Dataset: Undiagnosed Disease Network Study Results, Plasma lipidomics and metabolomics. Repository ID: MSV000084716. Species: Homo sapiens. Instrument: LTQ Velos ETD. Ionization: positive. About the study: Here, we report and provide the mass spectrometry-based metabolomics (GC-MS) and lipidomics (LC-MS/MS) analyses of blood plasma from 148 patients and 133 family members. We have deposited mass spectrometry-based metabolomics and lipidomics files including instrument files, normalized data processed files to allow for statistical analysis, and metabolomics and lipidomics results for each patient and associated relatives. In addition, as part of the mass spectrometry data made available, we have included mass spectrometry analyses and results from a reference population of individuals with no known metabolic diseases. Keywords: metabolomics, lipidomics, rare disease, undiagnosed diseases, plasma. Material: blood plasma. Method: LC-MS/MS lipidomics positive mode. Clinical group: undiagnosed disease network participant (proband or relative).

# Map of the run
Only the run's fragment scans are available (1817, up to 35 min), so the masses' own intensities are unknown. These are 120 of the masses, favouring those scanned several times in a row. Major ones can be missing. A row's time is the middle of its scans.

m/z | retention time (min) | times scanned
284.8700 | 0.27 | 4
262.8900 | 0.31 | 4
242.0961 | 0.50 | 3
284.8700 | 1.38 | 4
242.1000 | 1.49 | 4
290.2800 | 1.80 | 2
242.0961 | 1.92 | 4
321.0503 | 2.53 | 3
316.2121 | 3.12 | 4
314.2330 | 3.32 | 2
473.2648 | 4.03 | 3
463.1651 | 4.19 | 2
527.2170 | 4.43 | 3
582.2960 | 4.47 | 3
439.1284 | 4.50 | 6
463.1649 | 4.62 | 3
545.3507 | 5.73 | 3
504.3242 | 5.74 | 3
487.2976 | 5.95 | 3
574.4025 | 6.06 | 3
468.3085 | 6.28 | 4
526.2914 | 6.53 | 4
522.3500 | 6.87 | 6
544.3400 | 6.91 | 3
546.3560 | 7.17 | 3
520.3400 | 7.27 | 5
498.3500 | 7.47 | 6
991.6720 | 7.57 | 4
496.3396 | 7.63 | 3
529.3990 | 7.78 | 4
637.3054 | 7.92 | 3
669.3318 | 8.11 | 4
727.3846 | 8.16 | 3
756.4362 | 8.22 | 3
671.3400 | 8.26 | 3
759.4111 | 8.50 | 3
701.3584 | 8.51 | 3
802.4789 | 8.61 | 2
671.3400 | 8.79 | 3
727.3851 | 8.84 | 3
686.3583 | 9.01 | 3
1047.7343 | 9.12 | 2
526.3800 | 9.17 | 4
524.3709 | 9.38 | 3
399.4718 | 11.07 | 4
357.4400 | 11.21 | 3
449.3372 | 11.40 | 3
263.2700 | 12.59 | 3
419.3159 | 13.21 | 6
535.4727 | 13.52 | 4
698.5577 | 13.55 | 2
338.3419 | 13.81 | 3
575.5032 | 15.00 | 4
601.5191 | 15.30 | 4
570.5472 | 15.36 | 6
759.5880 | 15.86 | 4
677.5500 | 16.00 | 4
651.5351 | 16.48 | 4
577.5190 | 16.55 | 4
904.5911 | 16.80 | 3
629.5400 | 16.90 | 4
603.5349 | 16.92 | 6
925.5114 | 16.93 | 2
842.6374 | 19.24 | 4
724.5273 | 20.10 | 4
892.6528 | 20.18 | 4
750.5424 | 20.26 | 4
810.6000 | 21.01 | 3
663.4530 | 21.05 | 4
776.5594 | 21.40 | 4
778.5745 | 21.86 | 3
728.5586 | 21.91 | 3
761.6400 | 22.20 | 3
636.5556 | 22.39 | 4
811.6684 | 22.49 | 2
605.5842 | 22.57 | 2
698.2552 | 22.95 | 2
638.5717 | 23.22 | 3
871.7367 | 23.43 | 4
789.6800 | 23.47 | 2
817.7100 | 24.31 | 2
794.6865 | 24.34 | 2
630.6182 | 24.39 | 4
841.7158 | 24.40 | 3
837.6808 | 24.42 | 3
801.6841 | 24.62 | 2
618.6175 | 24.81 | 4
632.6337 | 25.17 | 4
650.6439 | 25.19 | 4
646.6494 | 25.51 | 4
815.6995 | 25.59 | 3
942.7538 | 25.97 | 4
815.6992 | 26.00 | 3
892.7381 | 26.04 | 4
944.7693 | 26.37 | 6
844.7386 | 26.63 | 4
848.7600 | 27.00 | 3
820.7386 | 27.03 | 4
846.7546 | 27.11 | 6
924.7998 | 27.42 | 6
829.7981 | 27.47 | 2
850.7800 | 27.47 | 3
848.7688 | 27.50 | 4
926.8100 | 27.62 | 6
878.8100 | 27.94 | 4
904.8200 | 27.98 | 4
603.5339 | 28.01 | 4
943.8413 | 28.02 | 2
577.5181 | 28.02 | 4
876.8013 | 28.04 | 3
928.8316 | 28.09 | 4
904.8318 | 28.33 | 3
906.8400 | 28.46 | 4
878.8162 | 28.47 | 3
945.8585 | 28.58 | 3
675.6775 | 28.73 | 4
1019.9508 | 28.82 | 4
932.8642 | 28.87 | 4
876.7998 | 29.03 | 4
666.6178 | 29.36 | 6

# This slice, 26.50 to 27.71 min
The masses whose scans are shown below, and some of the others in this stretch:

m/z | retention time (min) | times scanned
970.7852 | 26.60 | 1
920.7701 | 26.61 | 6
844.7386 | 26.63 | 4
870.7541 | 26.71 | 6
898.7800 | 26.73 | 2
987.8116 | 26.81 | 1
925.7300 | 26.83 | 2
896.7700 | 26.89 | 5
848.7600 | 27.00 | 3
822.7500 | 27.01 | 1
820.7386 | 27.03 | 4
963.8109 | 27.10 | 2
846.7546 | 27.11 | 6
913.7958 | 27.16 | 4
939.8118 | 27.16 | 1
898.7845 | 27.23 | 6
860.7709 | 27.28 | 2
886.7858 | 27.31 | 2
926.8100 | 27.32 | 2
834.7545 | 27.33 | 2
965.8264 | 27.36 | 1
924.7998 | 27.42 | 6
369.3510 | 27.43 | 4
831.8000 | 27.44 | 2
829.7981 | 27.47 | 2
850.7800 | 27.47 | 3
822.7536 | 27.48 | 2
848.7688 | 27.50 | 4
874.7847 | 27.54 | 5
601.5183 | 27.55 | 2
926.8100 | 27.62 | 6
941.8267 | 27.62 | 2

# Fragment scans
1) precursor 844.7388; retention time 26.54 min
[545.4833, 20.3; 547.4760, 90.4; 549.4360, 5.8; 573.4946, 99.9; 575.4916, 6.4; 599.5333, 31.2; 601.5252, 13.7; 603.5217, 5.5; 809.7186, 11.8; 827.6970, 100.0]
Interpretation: The ion is C53H98NO6+. A better scan would help confirm this.

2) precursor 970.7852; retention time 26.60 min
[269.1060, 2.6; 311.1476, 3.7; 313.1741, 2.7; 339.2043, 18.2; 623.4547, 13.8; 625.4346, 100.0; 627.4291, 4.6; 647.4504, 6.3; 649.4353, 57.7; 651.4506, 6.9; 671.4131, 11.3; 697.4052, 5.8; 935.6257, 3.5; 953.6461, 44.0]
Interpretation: The ion is C63H104NO6+.
Peaks:
649.4353: C40H59NO6+•
625.4346: C38H59NO6+•
623.4547: C39H61NO5+•
339.2043: C18H29NO5+•

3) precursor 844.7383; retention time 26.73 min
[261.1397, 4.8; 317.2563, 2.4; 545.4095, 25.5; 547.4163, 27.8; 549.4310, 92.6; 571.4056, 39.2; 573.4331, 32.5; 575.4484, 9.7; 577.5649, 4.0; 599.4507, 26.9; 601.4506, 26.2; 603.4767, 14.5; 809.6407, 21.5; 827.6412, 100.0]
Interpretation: Tentative composition C53H98NO6+. Much of the strong signal is not assigned to this ion.

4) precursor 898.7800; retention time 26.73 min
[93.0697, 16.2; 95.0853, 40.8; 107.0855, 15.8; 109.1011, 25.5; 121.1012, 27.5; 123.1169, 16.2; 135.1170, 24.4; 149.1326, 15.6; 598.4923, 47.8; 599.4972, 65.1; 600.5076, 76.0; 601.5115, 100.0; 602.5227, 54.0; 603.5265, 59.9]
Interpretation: Tentative composition C57H102NO6+. The selected precursor is its M+2 isotope peak.

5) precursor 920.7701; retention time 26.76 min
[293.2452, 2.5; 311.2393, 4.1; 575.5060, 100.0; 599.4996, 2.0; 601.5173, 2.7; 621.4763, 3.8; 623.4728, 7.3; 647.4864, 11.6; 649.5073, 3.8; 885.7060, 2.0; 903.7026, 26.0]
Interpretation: The ion is C59H102NO6+. Class: Glycerolipids. A better scan would help confirm this.
Peaks:
575.5060: C40H65NO+•

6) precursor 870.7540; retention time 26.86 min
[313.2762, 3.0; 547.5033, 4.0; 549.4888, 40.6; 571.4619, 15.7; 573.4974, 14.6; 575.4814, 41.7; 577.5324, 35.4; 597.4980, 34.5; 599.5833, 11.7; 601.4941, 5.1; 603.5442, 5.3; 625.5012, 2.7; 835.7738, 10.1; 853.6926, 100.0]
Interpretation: The ion is C55H100NO6+. Class: Glycerolipids.
Peaks:
577.5324: C41H69O+
571.4619: C36H61NO4+•
549.4888: C35H65O4+

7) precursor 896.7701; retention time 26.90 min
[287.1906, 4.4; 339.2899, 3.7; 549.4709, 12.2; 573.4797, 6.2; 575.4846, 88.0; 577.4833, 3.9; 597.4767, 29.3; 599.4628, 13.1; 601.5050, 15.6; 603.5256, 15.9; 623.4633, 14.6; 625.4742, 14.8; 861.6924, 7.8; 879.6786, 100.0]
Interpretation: Tentative composition C57H102NO6+. Much of the strong signal is not assigned to this ion.

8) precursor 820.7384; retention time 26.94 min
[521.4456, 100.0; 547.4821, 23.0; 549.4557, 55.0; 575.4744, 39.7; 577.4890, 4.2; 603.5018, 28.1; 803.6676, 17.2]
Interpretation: The ion is C51H98NO6+. A better scan would help confirm this.

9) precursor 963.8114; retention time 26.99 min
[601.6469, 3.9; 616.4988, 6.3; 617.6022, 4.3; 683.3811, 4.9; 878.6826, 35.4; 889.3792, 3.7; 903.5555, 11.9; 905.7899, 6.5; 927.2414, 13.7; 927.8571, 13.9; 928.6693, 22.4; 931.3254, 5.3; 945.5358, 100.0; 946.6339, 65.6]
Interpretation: Tentative composition C61H107N2O6+. Another ion of the same compound would help confirm this. Much of the strong signal is not assigned to this ion.

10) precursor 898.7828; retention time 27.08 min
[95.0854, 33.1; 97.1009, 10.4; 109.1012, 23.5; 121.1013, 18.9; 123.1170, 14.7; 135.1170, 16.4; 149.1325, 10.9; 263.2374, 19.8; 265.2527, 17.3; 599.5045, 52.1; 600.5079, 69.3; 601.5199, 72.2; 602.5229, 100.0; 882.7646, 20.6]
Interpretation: Lipid: TG 54:5 (C57H100O6, [M+NH4]+). Sum composition; the individual chains are not resolved.
Peaks:
882.7646: C57H102O6+•
601.5199: C39H69O4+
599.5045: C39H67O4+
265.2527: C18H33O+
263.2374: C18H31O+
149.1325: C11H17+
135.1170: C10H15+
123.1170: C9H15+
121.1013: C9H13+
109.1012: C8H13+
97.1009: C7H13+
95.0854: C7H11+

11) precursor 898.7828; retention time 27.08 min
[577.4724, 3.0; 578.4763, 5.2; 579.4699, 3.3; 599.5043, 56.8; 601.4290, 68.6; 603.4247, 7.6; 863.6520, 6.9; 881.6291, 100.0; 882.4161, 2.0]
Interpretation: The ion is C57H104NO6+. A better scan would help confirm this.

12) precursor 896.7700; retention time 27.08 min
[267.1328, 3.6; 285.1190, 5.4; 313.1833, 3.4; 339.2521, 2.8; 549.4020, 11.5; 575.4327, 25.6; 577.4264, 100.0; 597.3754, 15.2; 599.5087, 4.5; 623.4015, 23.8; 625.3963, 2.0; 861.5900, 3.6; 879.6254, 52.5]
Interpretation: The ion is C57H102NO6+. Much of the strong signal is not assigned to this ion.

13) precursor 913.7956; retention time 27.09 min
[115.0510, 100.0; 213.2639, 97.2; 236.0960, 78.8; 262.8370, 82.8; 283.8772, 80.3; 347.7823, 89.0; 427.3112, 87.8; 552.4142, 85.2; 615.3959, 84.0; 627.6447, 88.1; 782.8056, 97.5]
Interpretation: The ion is C57H105N2O6+. Another ion of the same compound would help confirm this.

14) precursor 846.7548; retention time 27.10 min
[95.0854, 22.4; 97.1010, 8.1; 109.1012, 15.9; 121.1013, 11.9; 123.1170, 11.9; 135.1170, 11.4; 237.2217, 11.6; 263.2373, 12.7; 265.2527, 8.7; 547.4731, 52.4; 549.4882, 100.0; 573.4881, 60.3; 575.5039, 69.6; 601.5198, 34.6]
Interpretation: Level 3: TG 50:3 | C53H96O6 | [M+NH4]+. Only the total of carbons and double bonds is known.
Peaks:
601.5198: C39H69O4+
575.5039: C37H67O4+
573.4881: C37H65O4+
549.4882: C35H65O4+
547.4731: C35H63O4+
265.2527: C18H33O+
263.2373: C18H31O+
237.2217: C16H29O+
135.1170: C10H15+
123.1170: C9H15+
121.1013: C9H13+
109.1012: C8H13+
97.1010: C7H13+
95.0854: C7H11+

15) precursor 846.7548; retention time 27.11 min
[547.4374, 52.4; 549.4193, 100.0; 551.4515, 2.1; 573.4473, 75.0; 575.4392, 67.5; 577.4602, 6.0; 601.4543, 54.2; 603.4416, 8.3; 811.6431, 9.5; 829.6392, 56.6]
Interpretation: Tentative composition C53H100NO6+. A better scan would help confirm this. Much of the strong signal is not assigned to this ion.

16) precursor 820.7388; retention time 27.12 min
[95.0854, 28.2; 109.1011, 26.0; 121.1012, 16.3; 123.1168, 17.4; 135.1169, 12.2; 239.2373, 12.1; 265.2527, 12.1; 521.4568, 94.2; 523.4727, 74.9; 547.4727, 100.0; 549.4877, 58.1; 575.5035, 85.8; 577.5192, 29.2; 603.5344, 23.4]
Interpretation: Level 3: TG 48:2 | C51H94O6 | [M+NH4]+. Sum composition; the individual chains are not resolved.
Peaks:
603.5344: C39H71O4+
577.5192: C37H69O4+
575.5035: C37H67O4+
549.4877: C35H65O4+
547.4727: C35H63O4+
523.4727: C33H63O4+
521.4568: C33H61O4+
265.2527: C18H33O+
239.2373: C16H31O+
135.1169: C10H15+
123.1168: C9H15+
121.1012: C9H13+
109.1011: C8H13+
95.0854: C7H11+

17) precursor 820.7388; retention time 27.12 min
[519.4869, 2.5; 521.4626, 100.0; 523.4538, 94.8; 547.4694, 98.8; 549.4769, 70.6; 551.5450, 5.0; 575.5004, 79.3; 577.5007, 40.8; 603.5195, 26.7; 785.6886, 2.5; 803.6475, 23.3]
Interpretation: The ion is C51H98NO6+.

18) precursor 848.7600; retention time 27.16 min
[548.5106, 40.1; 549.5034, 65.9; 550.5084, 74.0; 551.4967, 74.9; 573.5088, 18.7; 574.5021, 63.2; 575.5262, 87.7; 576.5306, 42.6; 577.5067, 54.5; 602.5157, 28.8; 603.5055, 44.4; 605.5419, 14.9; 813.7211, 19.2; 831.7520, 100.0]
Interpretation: Tentative composition C53H100NO6+. The selected precursor is its M+2 isotope peak.

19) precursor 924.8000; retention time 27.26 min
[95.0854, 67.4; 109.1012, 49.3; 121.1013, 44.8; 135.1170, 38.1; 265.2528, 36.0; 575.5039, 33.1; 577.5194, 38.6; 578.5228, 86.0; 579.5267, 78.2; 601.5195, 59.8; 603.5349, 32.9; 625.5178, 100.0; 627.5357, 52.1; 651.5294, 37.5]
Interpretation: Lipid: TG 56:6 (C59H102O6, [M+NH4]+).
Peaks:
627.5357: C41H71O4+
625.5178: C41H69O4+
603.5349: C39H71O4+
601.5195: C39H69O4+
577.5194: C37H69O4+
575.5039: C37H67O4+
265.2528: C18H33O+
135.1170: C10H15+
121.1013: C9H13+
109.1012: C8H13+
95.0854: C7H11+

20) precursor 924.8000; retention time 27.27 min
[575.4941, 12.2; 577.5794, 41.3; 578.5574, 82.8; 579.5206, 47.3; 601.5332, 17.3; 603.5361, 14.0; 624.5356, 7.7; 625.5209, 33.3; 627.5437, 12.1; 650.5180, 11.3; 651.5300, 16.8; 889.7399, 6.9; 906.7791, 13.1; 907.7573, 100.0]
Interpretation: The ion is C59H106NO6+.

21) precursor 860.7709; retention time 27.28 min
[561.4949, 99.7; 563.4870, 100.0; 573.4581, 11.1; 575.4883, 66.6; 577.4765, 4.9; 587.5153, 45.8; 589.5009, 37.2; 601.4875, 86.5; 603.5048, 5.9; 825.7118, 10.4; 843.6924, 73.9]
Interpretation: Tentative composition C54H102NO6+.

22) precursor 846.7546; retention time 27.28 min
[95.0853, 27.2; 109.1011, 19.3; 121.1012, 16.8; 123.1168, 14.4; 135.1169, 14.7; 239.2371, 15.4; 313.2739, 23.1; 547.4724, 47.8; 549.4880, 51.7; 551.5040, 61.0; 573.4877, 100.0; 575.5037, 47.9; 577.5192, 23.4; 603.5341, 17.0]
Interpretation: Lipid: TG 50:3 (C53H96O6, [M+NH4]+).
Peaks:
603.5341: C39H71O4+
577.5192: C37H69O4+
575.5037: C37H67O4+
573.4877: C37H65O4+
551.5040: C35H67O4+
549.4880: C35H65O4+
547.4724: C35H63O4+
313.2739: C19H37O3+
239.2371: C16H31O+
135.1169: C10H15+
123.1168: C9H15+
121.1012: C9H13+
109.1011: C8H13+
95.0853: C7H11+

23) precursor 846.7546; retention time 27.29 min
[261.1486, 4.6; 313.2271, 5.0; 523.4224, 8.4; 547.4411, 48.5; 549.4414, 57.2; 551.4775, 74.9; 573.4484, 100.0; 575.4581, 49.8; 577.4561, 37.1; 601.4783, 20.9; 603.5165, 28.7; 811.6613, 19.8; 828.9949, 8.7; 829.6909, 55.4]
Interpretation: Tentative composition C53H100NO6+. Much of the strong signal is not assigned to this ion.

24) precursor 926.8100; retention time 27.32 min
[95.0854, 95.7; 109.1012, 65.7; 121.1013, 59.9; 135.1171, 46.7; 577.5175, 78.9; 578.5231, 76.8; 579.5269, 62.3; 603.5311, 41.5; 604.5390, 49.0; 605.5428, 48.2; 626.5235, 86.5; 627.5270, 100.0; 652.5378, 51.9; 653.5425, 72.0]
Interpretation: The ion is C59H106NO6+. Class: Glycerolipids. The selected precursor is its M+2 isotope peak.

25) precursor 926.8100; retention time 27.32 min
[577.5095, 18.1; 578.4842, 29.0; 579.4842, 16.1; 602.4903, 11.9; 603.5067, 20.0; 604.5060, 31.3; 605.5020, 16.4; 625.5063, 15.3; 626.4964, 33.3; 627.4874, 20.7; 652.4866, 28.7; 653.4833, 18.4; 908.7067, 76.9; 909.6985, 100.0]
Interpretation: Tentative composition C59H106NO6+. The selected precursor is its M+2 isotope peak.

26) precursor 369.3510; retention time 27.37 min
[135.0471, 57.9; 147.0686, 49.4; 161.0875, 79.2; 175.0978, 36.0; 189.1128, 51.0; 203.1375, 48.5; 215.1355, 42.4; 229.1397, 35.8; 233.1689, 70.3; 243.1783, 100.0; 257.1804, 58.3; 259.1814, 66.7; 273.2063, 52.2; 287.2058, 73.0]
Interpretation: The ion is C27H45+. A better scan would help confirm this. Much of the strong signal is not assigned to this ion.

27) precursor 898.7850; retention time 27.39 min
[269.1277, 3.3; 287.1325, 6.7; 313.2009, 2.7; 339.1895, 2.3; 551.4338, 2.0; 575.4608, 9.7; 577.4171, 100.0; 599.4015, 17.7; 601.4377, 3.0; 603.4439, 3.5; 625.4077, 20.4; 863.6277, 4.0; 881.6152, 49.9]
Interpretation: Tentative composition C57H104NO6+. Much of the strong signal is not assigned to this ion.

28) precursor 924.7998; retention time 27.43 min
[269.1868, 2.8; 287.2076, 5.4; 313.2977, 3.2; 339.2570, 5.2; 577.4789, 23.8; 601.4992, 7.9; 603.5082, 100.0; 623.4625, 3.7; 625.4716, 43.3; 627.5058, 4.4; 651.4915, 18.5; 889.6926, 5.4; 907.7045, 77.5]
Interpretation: The ion is C59H106NO6+. A better scan would help confirm this. Much of the strong signal is not assigned to this ion.

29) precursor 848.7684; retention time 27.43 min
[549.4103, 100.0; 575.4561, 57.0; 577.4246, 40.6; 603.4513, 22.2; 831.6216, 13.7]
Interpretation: The ion is C53H102NO6+. A better scan would help confirm this. Much of the strong signal is not assigned to this ion.

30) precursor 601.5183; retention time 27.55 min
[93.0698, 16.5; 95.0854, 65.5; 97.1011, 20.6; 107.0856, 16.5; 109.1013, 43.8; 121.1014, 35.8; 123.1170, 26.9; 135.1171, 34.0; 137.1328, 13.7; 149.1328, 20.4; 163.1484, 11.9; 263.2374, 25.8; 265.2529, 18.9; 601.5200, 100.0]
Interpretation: Tentative composition C39H69O4+.
Peaks:
601.5200: precursor
265.2529: C18H33O+
263.2374: C18H31O+
163.1484: C12H19+
149.1328: C11H17+
137.1328: C10H17+
135.1171: C10H15+
123.1170: C9H15+
121.1014: C9H13+
109.1013: C8H13+
107.0856: C8H11+
97.1011: C7H13+
95.0854: C7H11+
93.0698: C7H9+

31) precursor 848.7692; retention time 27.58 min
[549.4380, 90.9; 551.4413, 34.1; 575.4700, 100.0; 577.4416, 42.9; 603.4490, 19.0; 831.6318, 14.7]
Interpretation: The ion is C53H102NO6+. A better scan would help confirm this. Much of the strong signal is not assigned to this ion.

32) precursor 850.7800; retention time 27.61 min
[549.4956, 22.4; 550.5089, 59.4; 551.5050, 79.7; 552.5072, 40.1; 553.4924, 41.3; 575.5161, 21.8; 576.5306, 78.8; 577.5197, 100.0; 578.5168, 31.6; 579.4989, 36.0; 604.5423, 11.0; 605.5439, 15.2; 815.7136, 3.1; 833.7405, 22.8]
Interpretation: Tentative composition C53H102NO6+. The selected precursor is its M+2 isotope peak.

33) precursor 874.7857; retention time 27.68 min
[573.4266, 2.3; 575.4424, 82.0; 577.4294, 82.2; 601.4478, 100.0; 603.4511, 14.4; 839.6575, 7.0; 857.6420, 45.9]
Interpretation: Tentative composition C55H104NO6+. A better scan would help confirm this. Much of the strong signal is not assigned to this ion.

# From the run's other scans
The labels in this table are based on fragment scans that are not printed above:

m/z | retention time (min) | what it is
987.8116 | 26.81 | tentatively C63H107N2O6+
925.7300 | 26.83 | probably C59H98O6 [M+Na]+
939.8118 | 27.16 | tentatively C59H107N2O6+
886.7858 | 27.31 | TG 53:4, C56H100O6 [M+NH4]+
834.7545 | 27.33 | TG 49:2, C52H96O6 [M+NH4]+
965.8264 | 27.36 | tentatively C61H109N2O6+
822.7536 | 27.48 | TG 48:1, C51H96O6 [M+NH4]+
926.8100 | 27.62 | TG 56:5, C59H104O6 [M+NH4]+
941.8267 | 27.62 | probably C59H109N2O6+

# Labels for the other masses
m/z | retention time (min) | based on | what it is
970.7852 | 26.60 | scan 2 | C63H104NO6+
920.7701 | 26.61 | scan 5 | probably C59H102NO6+
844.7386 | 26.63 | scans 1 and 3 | probably C53H98NO6+
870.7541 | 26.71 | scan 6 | C55H100NO6+
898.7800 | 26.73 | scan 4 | perhaps an isotope peak of C57H102NO6+
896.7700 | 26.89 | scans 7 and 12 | tentatively C57H102NO6+ (the spectrum may be mixed)
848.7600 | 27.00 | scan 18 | perhaps an isotope peak of C53H100NO6+
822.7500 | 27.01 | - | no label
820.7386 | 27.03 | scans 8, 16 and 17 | TG 48:2, C51H94O6 [M+NH4]+
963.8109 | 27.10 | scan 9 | tentatively C61H107N2O6+ (the spectrum may be mixed)
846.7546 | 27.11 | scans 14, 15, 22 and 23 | TG 50:3, C53H96O6 [M+NH4]+
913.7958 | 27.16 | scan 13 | probably C57H105N2O6+
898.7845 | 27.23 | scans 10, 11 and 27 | TG 54:5, C57H100O6 [M+NH4]+
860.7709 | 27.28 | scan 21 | tentatively C54H102NO6+
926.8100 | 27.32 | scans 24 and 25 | perhaps an isotope peak of C59H106NO6+
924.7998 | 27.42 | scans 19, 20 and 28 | TG 56:6, C59H102O6 [M+NH4]+
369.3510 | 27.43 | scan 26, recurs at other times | probably C27H45+ (the spectrum may be mixed) (perhaps background, or a peak's tail)
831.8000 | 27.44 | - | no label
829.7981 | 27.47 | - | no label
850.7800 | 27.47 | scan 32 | perhaps an isotope peak of C53H102NO6+
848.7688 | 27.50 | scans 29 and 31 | probably C53H102NO6+ (the spectrum may be mixed)
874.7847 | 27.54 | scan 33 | tentatively C55H104NO6+ (the spectrum may be mixed)
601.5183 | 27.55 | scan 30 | tentatively C39H69O4+